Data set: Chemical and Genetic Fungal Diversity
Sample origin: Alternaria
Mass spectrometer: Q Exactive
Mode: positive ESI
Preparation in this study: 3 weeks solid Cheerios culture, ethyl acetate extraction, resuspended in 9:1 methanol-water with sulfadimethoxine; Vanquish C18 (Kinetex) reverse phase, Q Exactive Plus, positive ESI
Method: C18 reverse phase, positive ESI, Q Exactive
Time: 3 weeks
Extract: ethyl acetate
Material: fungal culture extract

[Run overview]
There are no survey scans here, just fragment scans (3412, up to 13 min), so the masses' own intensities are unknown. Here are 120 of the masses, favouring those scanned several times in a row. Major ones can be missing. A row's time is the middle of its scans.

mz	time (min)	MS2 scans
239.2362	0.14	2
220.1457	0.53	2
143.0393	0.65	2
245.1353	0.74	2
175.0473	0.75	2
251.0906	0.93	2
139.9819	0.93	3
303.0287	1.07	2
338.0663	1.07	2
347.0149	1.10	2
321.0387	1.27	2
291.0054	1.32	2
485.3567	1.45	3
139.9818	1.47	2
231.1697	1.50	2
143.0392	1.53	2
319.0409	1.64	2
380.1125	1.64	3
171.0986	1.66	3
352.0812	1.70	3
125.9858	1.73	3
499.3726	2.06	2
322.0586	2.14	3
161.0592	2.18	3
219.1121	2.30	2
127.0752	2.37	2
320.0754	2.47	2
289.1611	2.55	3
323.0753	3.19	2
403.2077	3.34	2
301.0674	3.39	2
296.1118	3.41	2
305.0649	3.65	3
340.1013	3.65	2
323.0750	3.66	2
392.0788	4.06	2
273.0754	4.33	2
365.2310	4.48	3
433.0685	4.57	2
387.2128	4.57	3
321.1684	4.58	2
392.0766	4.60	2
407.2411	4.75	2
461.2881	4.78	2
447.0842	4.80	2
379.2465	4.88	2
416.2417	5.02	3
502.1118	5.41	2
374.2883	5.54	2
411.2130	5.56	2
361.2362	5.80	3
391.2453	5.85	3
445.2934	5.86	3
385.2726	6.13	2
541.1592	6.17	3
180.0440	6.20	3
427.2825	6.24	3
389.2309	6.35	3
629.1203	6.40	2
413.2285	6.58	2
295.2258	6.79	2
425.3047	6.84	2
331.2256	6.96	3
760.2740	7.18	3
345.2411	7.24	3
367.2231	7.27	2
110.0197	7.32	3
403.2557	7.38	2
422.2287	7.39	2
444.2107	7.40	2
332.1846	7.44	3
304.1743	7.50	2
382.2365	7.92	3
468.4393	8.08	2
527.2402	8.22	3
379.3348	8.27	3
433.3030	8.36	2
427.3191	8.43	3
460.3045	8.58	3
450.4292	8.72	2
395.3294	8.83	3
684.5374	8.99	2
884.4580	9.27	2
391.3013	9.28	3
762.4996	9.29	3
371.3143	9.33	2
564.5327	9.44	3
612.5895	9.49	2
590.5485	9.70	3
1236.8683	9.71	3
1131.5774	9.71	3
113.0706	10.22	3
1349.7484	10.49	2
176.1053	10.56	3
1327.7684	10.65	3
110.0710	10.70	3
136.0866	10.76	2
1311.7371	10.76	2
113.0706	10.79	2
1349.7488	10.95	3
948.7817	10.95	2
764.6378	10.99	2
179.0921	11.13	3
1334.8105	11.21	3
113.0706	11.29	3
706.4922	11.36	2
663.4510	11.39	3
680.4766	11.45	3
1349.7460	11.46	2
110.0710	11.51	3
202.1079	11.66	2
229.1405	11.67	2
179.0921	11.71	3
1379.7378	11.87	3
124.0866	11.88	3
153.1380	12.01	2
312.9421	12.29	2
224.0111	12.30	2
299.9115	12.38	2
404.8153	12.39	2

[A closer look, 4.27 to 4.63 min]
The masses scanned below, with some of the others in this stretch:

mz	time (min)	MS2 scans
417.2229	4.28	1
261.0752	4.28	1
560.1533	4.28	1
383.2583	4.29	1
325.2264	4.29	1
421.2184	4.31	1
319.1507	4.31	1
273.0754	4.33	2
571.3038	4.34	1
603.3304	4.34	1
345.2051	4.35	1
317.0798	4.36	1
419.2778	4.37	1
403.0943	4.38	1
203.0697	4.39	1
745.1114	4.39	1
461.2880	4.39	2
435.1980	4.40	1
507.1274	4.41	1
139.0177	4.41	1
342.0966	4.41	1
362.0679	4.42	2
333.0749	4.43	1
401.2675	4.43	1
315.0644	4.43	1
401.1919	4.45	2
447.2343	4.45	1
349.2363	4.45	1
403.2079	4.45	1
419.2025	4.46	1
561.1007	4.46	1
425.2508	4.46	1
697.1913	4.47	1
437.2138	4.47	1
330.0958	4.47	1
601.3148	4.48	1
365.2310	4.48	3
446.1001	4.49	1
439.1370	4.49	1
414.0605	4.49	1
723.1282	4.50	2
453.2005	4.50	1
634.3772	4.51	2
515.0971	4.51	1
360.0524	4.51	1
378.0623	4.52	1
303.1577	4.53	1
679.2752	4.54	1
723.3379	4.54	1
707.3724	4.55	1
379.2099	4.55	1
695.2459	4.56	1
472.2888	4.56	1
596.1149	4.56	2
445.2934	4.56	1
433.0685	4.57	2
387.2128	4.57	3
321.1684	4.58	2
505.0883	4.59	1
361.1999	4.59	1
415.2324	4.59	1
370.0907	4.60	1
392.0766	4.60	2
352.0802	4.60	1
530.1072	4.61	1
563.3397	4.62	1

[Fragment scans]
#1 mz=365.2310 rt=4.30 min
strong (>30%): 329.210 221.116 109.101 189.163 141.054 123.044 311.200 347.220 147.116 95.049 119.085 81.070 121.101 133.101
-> Composition C21H33O5+; not identified further.
Peak formulas, by exact mass:
  81.070 C6H9+
  95.049 C6H7O+
  109.101 C8H13+
  119.085 C9H11+
  121.101 C9H13+
  123.044 C7H7O2+
  133.101 C10H13+
  141.054 C7H9O3+
  147.116 C11H15+
  189.163 C14H21+ (loss of C7H12O5)
  221.116 C13H17O3+ (loss of C8H16O2)
  311.200 C21H27O2+ (loss of 3 H2O)
  329.210 C21H29O3+ (loss of 2 H2O)
  347.220 C21H31O4+ (loss of H2O)

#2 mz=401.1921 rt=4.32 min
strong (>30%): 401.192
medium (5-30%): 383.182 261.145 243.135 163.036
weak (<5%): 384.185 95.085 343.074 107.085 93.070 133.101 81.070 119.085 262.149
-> Ion C21H30NaO6+, likely [M+Na]+ of C21H30O6; structure open.
Peak formulas, by exact mass:
  81.070 C6H9+
  93.070 C7H9+
  95.085 C7H11+
  107.085 C8H11+
  119.085 C9H11+
  133.101 C10H13+
  163.036 C7H8NaO3+
  243.135 C14H20NaO2+ (loss of C7H10O4)
  261.145 C14H22NaO3+ (loss of C7H8O3)
  383.182 C21H28NaO5+ (loss of H2O)
  401.192 C21H30NaO6+ precursor

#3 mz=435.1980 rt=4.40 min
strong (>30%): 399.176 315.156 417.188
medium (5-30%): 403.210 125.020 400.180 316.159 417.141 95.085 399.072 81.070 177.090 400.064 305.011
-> Ion C21H32NaO8+, likely [M+Na]+ of C21H32O8; structure open.
Peak formulas, by exact mass:
  81.070 C6H9+
  95.085 C7H11+
  125.020 C4H6NaO3+
  177.090 C11H13O2+
  315.156 C17H24NaO4+ (loss of C4H8O4)
  417.188 C21H30NaO7+ (loss of H2O)

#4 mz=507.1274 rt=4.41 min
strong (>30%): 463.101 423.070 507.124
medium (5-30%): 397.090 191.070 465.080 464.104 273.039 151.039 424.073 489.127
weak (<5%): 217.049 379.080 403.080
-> Ion C27H23O10+, likely [M+H]+ of C27H22O10; structure open.
Peak formulas, by exact mass:
  151.039 C8H7O3+
  191.070 C11H11O3+
  217.049 C12H9O4+
  273.039 C14H9O6+
  379.080 C21H15O7+ (loss of C6H8O3)
  397.090 C21H17O8+ (loss of C6H6O2)
  403.080 C23H15O7+ (loss of C4H8O3)
  423.070 C22H15O9+ (loss of C5H8O)
  463.101 C25H19O9+ (loss of C2H4O)
  465.080 C24H17O10+ (loss of C3H6)
  507.124 C27H23O10+ precursor

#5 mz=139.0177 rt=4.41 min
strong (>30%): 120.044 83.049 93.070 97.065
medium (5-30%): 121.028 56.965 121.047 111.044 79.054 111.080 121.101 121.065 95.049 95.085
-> Probably not a sample metabolite as such: calcium adduct ion, CaC4H7N2O+. A better scan would help confirm this.

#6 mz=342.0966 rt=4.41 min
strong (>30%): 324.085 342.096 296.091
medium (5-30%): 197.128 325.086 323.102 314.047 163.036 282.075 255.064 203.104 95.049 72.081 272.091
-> Ion formula probably C18H16NO6+.
Peak formulas, by exact mass:
  95.049 C6H7O+
  255.064 C15H11O4+ (loss of C3H5NO2)
  272.091 C15H14NO4+ (loss of C3H2O2)
  282.075 C16H12NO4+ (loss of C2H4O2)
  296.091 C17H14NO4+ (loss of CH2O2)
  324.085 C18H14NO5+ (loss of H2O)
  342.096 C18H16NO6+ precursor

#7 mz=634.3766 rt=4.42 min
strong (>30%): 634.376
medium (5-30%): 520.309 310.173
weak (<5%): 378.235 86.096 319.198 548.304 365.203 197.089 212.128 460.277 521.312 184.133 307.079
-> Ion C30H53N5NaO8+, likely [M+Na]+ of C30H53N5O8; structure open. Likely class: Peptidomimetics.
Peak formulas, by exact mass:
  86.096 C5H12N+
  184.133 C10H18NO2+
  197.089 C7H14N2NaO3+
  212.128 C11H18NO3+
  310.173 C13H25N3NaO4+
  319.198 C16H28N2NaO3+
  378.235 C18H33N3NaO4+
  460.277 C23H39N3NaO5+ (loss of C7H14N2O3)
  520.309 C24H43N5NaO6+ (loss of C6H10O2)
  548.304 C25H43N5NaO7+ (loss of C5H10O)
  634.376 C30H53N5NaO8+ precursor

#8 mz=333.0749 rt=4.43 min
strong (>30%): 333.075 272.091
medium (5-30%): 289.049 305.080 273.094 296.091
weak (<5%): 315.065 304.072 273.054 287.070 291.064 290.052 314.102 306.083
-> Ion formula probably C20H13O5+. A better scan would help confirm this.

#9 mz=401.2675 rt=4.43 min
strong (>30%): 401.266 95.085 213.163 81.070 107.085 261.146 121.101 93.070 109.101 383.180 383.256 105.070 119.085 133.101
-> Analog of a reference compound (COC(=O)C1(C)CCC2(C)CCC3(C)C(=C2C1)CC(=O)C1C2(C)CCC(O)C(C)(C)C2CCC13C); mass difference -84.0939, -C6H12. So [M+H]+ of C25H36O4. Treat the relationship as a lead only.
Peak formulas, by exact mass:
  81.070 C6H9+
  93.070 C7H9+
  95.085 C7H11+
  105.070 C8H9+
  107.085 C8H11+
  109.101 C8H13+
  119.085 C9H11+
  121.101 C9H13+
  133.101 C10H13+
  213.163 C16H21+ (loss of C9H16O4)
  401.266 C25H37O4+ precursor

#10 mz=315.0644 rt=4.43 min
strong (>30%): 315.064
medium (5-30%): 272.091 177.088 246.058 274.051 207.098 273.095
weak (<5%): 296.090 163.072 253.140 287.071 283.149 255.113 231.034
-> Ion formula probably C20H11O4+. This ion alone may not settle the call.

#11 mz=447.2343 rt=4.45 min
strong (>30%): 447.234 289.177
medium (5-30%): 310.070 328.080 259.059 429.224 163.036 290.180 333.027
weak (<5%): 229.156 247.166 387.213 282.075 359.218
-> Ion formula probably C23H36NaO7+.
Peak formulas, by exact mass:
  163.036 C7H8NaO3+
  229.156 C14H22NaO+
  247.166 C14H24NaO2+
  289.177 C16H26NaO3+ (loss of C7H10O4)
  359.218 C20H32NaO4+ (loss of C3H4O3)
  387.213 C21H32NaO5+ (loss of C2H4O2)
  429.224 C23H34NaO6+ (loss of H2O)
  447.234 C23H36NaO7+ precursor

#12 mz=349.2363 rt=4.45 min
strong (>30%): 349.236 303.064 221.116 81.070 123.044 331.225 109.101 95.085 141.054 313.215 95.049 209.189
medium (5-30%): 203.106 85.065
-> Ion C21H33O4+, likely [M+H]+ of C21H32O4; structure open.
Peak formulas, by exact mass:
  81.070 C6H9+
  85.065 C5H9O+
  95.049 C6H7O+
  95.085 C7H11+
  109.101 C8H13+
  123.044 C7H7O2+
  141.054 C7H9O3+
  203.106 C13H15O2+ (loss of C8H18O2)
  209.189 C14H25O+ (loss of C7H8O3)
  221.116 C13H17O3+ (loss of C8H16O)
  313.215 C21H29O2+ (loss of 2 H2O)
  331.225 C21H31O3+ (loss of H2O)
  349.236 C21H33O4+ precursor

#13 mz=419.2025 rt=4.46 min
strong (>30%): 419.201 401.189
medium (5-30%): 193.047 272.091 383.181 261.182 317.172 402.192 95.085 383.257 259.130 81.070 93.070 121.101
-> Ion formula probably C21H32NaO7+.
Peak formulas, by exact mass:
  81.070 C6H9+
  93.070 C7H9+
  95.085 C7H11+
  121.101 C9H13+
  193.047 C8H10NaO4+
  259.130 C14H20NaO3+ (loss of C7H12O4)
  261.182 C15H26NaO2+ (loss of C6H6O5)
  317.172 C17H26NaO4+ (loss of C4H6O3)
  419.201 C21H32NaO7+ precursor

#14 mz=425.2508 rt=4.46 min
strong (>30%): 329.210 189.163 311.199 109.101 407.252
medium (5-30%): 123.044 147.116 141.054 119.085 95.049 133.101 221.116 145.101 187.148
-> Ion formula probably C23H37O7+. This ion alone may not settle the call.
Peak formulas, by exact mass:
  95.049 C6H7O+
  109.101 C8H13+
  119.085 C9H11+
  123.044 C7H7O2+
  133.101 C10H13+
  141.054 C7H9O3+
  145.101 C11H13+
  147.116 C11H15+
  187.148 C14H19+
  189.163 C14H21+
  221.116 C13H17O3+
  311.199 C21H27O2+
  329.210 C21H29O3+

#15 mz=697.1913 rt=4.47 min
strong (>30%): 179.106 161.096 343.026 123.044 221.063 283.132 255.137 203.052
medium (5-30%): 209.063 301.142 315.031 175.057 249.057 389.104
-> Low-mass fragments fit 123.044 C7H7O2+. Formula candidates: C29H38NaO18+, score 0.12.

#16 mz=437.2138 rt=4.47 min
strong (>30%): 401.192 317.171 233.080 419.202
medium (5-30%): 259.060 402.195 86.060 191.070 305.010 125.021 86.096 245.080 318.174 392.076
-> Mass differences fit 2 H2O to 401.192. Low-mass fragments fit 86.096 C5H12N+, 86.060 C4H8NO+.

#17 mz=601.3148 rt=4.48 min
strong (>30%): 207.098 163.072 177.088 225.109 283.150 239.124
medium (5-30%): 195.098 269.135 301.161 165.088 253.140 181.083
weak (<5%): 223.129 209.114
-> Formula candidates: C32H50NaO7S+, score 0.12.

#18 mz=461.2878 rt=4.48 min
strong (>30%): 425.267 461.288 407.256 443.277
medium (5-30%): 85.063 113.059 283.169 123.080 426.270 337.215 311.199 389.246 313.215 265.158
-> Ion C27H41O6+, likely [M+H]+ of C27H40O6; structure open. Likely class: Steroids and steroid derivatives.
Peak formulas, by exact mass:
  113.059 C6H9O2+
  123.080 C8H11O+
  283.169 C19H23O2+ (loss of C8H18O4)
  311.199 C21H27O2+ (loss of C6H14O4)
  313.215 C21H29O2+ (loss of C6H12O4)
  389.246 C27H33O2+
  407.256 C27H35O3+ (loss of 3 H2O)
  425.267 C27H37O4+ (loss of 2 H2O)
  443.277 C27H39O5+ (loss of H2O)
  461.288 C27H41O6+ precursor

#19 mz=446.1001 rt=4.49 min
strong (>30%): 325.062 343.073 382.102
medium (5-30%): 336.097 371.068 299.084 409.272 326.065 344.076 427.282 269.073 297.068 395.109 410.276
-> Ion C20H20N3O7S+, likely [M+H]+ of C20H19N3O7S; structure open.
Peak formulas, by exact mass:
  269.073 C15H13N2OS+ (loss of C5H7NO6)
  297.068 C16H13N2O2S+ (loss of C4H7NO5)
  299.084 C16H15N2O2S+ (loss of C4H5NO5)
  336.097 C18H14N3O4+ (loss of C2H6O3S)
  343.073 C17H15N2O4S+ (loss of C3H5NO3)
  371.068 C18H15N2O5S+ (loss of C2H5NO2)
  382.102 C19H16N3O6+ (loss of CH4OS)

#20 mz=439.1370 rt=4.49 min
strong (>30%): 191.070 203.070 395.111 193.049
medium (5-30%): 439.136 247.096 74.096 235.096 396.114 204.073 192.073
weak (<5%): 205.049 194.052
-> Ion formula probably C24H23O8+.
Peak formulas, by exact mass:
  191.070 C11H11O3+
  193.049 C10H9O4+
  203.070 C12H11O3+
  235.096 C13H15O4+
  247.096 C14H15O4+ (loss of C10H8O4)
  395.111 C22H19O7+ (loss of C2H4O)
  439.136 C24H23O8+ precursor

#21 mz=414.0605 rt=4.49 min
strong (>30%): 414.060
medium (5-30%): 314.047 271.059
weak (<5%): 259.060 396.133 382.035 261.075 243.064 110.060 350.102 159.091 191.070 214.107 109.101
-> Ion C18H17NNaO7S+, likely [M+Na]+ of C18H17NO7S; structure open. This ion alone may not settle the call.
Peak formulas, by exact mass:
  109.101 C8H13+
  110.060 C6H8NO+
  191.070 C11H11O3+
  243.064 C14H11O4+ (loss of C4H6NNaO3S)
  259.060 C14H11O5+ (loss of C4H6NNaO2S)
  261.075 C14H13O5+ (loss of C4H4NNaO2S)
  271.059 C15H11O5+ (loss of C3H6NNaO2S)
  314.047 C16H12NO4S+ (loss of C2H5NaO3)
  382.035 C17H13NNaO6S+ (loss of CH4O)
  414.060 C18H17NNaO7S+ precursor

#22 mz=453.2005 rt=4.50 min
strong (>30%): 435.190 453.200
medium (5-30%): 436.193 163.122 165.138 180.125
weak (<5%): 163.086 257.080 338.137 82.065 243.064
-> Ion formula probably C25H29N2O6+. A better scan would help confirm this.
Peak formulas, by exact mass:
  163.122 C10H15N2+
  165.138 C10H17N2+
  435.190 C25H27N2O5+ (loss of H2O)
  453.200 C25H29N2O6+ precursor

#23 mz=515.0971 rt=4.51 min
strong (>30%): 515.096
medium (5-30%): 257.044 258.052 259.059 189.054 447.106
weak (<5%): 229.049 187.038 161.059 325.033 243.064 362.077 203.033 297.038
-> Composition C28H19O10+; not identified further.
Peak formulas, by exact mass:
  161.059 C10H9O2+
  187.038 C11H7O3+
  189.054 C11H9O3+
  203.033 C11H7O4+
  229.049 C13H9O4+
  243.064 C14H11O4+
  257.044 C14H9O5+
  258.052 C14H10O5+•
  259.059 C14H11O5+
  297.038 C16H9O6+
  325.033 C17H9O7+ (loss of C11H10O3)
  362.077 C21H14O6+•
  515.096 C28H19O10+ precursor

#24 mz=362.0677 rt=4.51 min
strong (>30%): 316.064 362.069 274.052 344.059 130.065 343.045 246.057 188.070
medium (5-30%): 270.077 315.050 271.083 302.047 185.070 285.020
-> Ion C17H16NO6S+, likely [M+H]+ of C17H15NO6S; structure open. A better scan would help confirm this.
Peak formulas, by exact mass:
  130.065 C9H8N+
  188.070 C11H10NO2+ (loss of C6H6O4S)
  246.057 C13H12NO2S+ (loss of C4H4O4)
  271.083 C15H13NO4+•
  274.052 C14H12NO3S+ (loss of C3H4O3)
  285.020 C15H9O4S+ (loss of C2H7NO2)
  302.047 C15H12NO4S+ (loss of C2H4O2)
  316.064 C16H14NO4S+ (loss of CH2O2)
  344.059 C17H14NO5S+ (loss of H2O)
  362.069 C17H16NO6S+ precursor

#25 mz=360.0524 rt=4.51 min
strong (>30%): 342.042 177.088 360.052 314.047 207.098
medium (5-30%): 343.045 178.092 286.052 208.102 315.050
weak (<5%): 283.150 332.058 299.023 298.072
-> Ion C17H14NO6S+, likely [M+H]+ of C17H13NO6S; structure open.

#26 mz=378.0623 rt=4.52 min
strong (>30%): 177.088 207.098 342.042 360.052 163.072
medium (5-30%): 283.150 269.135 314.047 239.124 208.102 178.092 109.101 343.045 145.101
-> Mass differences fit H2O to 360.052, 2 H2O to 342.042, CH2O2 + H2O to 314.047. Low-mass fragments fit 145.101 C11H13+, 109.101 C8H13+.

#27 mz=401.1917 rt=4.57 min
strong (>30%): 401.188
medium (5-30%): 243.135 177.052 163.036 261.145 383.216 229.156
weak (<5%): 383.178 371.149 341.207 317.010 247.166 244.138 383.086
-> Formula candidates: C21H30NaO6+, score 0.53. Top candidate: [M+Na]+ of C21H30O6. Under C21H30NaO6+: fragments: 261.145 C14H22NaO3+, 247.166 C14H24NaO2+, 243.135 C14H20NaO2+, 229.156 C14H22NaO+, 177.052 C8H10NaO3+, 163.036 C7H8NaO3+.

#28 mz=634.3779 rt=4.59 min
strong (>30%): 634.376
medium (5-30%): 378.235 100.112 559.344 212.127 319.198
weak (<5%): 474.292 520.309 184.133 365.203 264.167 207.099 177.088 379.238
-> Ion C30H53N5NaO8+, likely [M+Na]+ of C30H53N5O8; structure open.
Peak formulas, by exact mass:
  100.112 C6H14N+
  177.088 C9H14NaO2+
  184.133 C10H18NO2+
  207.099 C10H16NaO3+
  212.127 C11H18NO3+
  264.167 C12H23N3NaO2+
  319.198 C16H28N2NaO3+
  365.203 C17H30N2NaO5+
  520.309 C24H43N5NaO6+ (loss of C6H10O2)
  559.344 C28H48N4NaO6+ (loss of C2H5NO2)
  634.376 C30H53N5NaO8+ precursor

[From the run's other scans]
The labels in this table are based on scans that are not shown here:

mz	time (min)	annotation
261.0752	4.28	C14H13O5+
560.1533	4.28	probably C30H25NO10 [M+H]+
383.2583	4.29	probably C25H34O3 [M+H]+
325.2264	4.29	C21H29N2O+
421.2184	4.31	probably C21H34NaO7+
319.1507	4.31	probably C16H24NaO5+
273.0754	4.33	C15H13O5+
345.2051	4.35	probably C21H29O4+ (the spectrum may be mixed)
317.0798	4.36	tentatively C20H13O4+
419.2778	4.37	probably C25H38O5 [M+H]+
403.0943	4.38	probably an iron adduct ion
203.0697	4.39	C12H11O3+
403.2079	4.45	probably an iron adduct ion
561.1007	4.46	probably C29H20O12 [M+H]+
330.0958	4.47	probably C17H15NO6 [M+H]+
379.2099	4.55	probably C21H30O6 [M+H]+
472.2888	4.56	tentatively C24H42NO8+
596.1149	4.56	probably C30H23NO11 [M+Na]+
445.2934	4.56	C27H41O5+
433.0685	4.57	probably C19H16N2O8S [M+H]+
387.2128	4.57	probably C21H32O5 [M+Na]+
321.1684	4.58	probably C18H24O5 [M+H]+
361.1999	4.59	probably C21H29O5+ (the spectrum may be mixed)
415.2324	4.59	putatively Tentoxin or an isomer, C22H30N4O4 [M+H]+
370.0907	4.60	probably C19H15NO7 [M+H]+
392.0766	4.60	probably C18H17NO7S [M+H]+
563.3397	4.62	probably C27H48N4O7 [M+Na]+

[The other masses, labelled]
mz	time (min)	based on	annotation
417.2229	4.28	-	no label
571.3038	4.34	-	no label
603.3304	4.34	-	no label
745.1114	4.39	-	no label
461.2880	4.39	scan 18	probably C27H40O6 [M+H]+
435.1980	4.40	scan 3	probably C21H32O8 [M+Na]+
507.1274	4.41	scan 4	probably C27H22O10 [M+H]+
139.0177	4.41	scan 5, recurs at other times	probably a calcium adduct ion (perhaps background, or a peak's tail)
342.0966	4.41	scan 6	tentatively C18H16NO6+
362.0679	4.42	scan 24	probably C17H15NO6S [M+H]+
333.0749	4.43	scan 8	tentatively C20H13O5+
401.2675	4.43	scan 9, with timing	probably [M+H-H2O]+ of the molecule that gives 419.2778 (C25H38O5)
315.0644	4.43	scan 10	tentatively C20H11O4+
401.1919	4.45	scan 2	probably C21H30O6 [M+Na]+
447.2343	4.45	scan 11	tentatively C23H36NaO7+
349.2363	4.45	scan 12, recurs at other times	probably C21H32O4 [M+H]+ (perhaps background, or a peak's tail)
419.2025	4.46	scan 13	tentatively C21H32NaO7+
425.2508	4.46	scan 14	tentatively C23H37O7+
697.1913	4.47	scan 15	no label
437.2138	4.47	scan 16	no label
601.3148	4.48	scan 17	no label
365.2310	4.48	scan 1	C21H33O5+
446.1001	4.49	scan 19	probably C20H19N3O7S [M+H]+
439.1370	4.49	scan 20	tentatively C24H23O8+
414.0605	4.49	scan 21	probably C18H17NO7S [M+Na]+
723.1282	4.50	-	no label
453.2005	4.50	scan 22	tentatively C25H29N2O6+
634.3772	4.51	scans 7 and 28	probably C30H53N5O8 [M+Na]+
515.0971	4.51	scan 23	C28H19O10+
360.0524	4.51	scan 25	probably C17H13NO6S [M+H]+
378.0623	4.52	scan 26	no label
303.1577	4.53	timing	probably [M+H-H2O]+ of the molecule that gives 321.1684 (C18H24O5)
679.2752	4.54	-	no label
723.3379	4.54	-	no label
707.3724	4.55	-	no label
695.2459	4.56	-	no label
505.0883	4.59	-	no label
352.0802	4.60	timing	probably [M+H-H2O]+ of the molecule that gives 370.0907 (C19H15NO7)
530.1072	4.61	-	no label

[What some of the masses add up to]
- At 4.37 min, 2 masses probably come from one molecule, C25H38O5: 419.2778 [M+H]+ and 401.2675 [M+H-H2O]+.
- At 4.58 min, 2 masses probably come from one molecule, C18H24O5: 321.1684 [M+H]+ and 303.1577 [M+H-H2O]+.
- At 4.60 min, 2 masses probably come from one molecule, C19H15NO7: 370.0907 [M+H]+ and 352.0802 [M+H-H2O]+.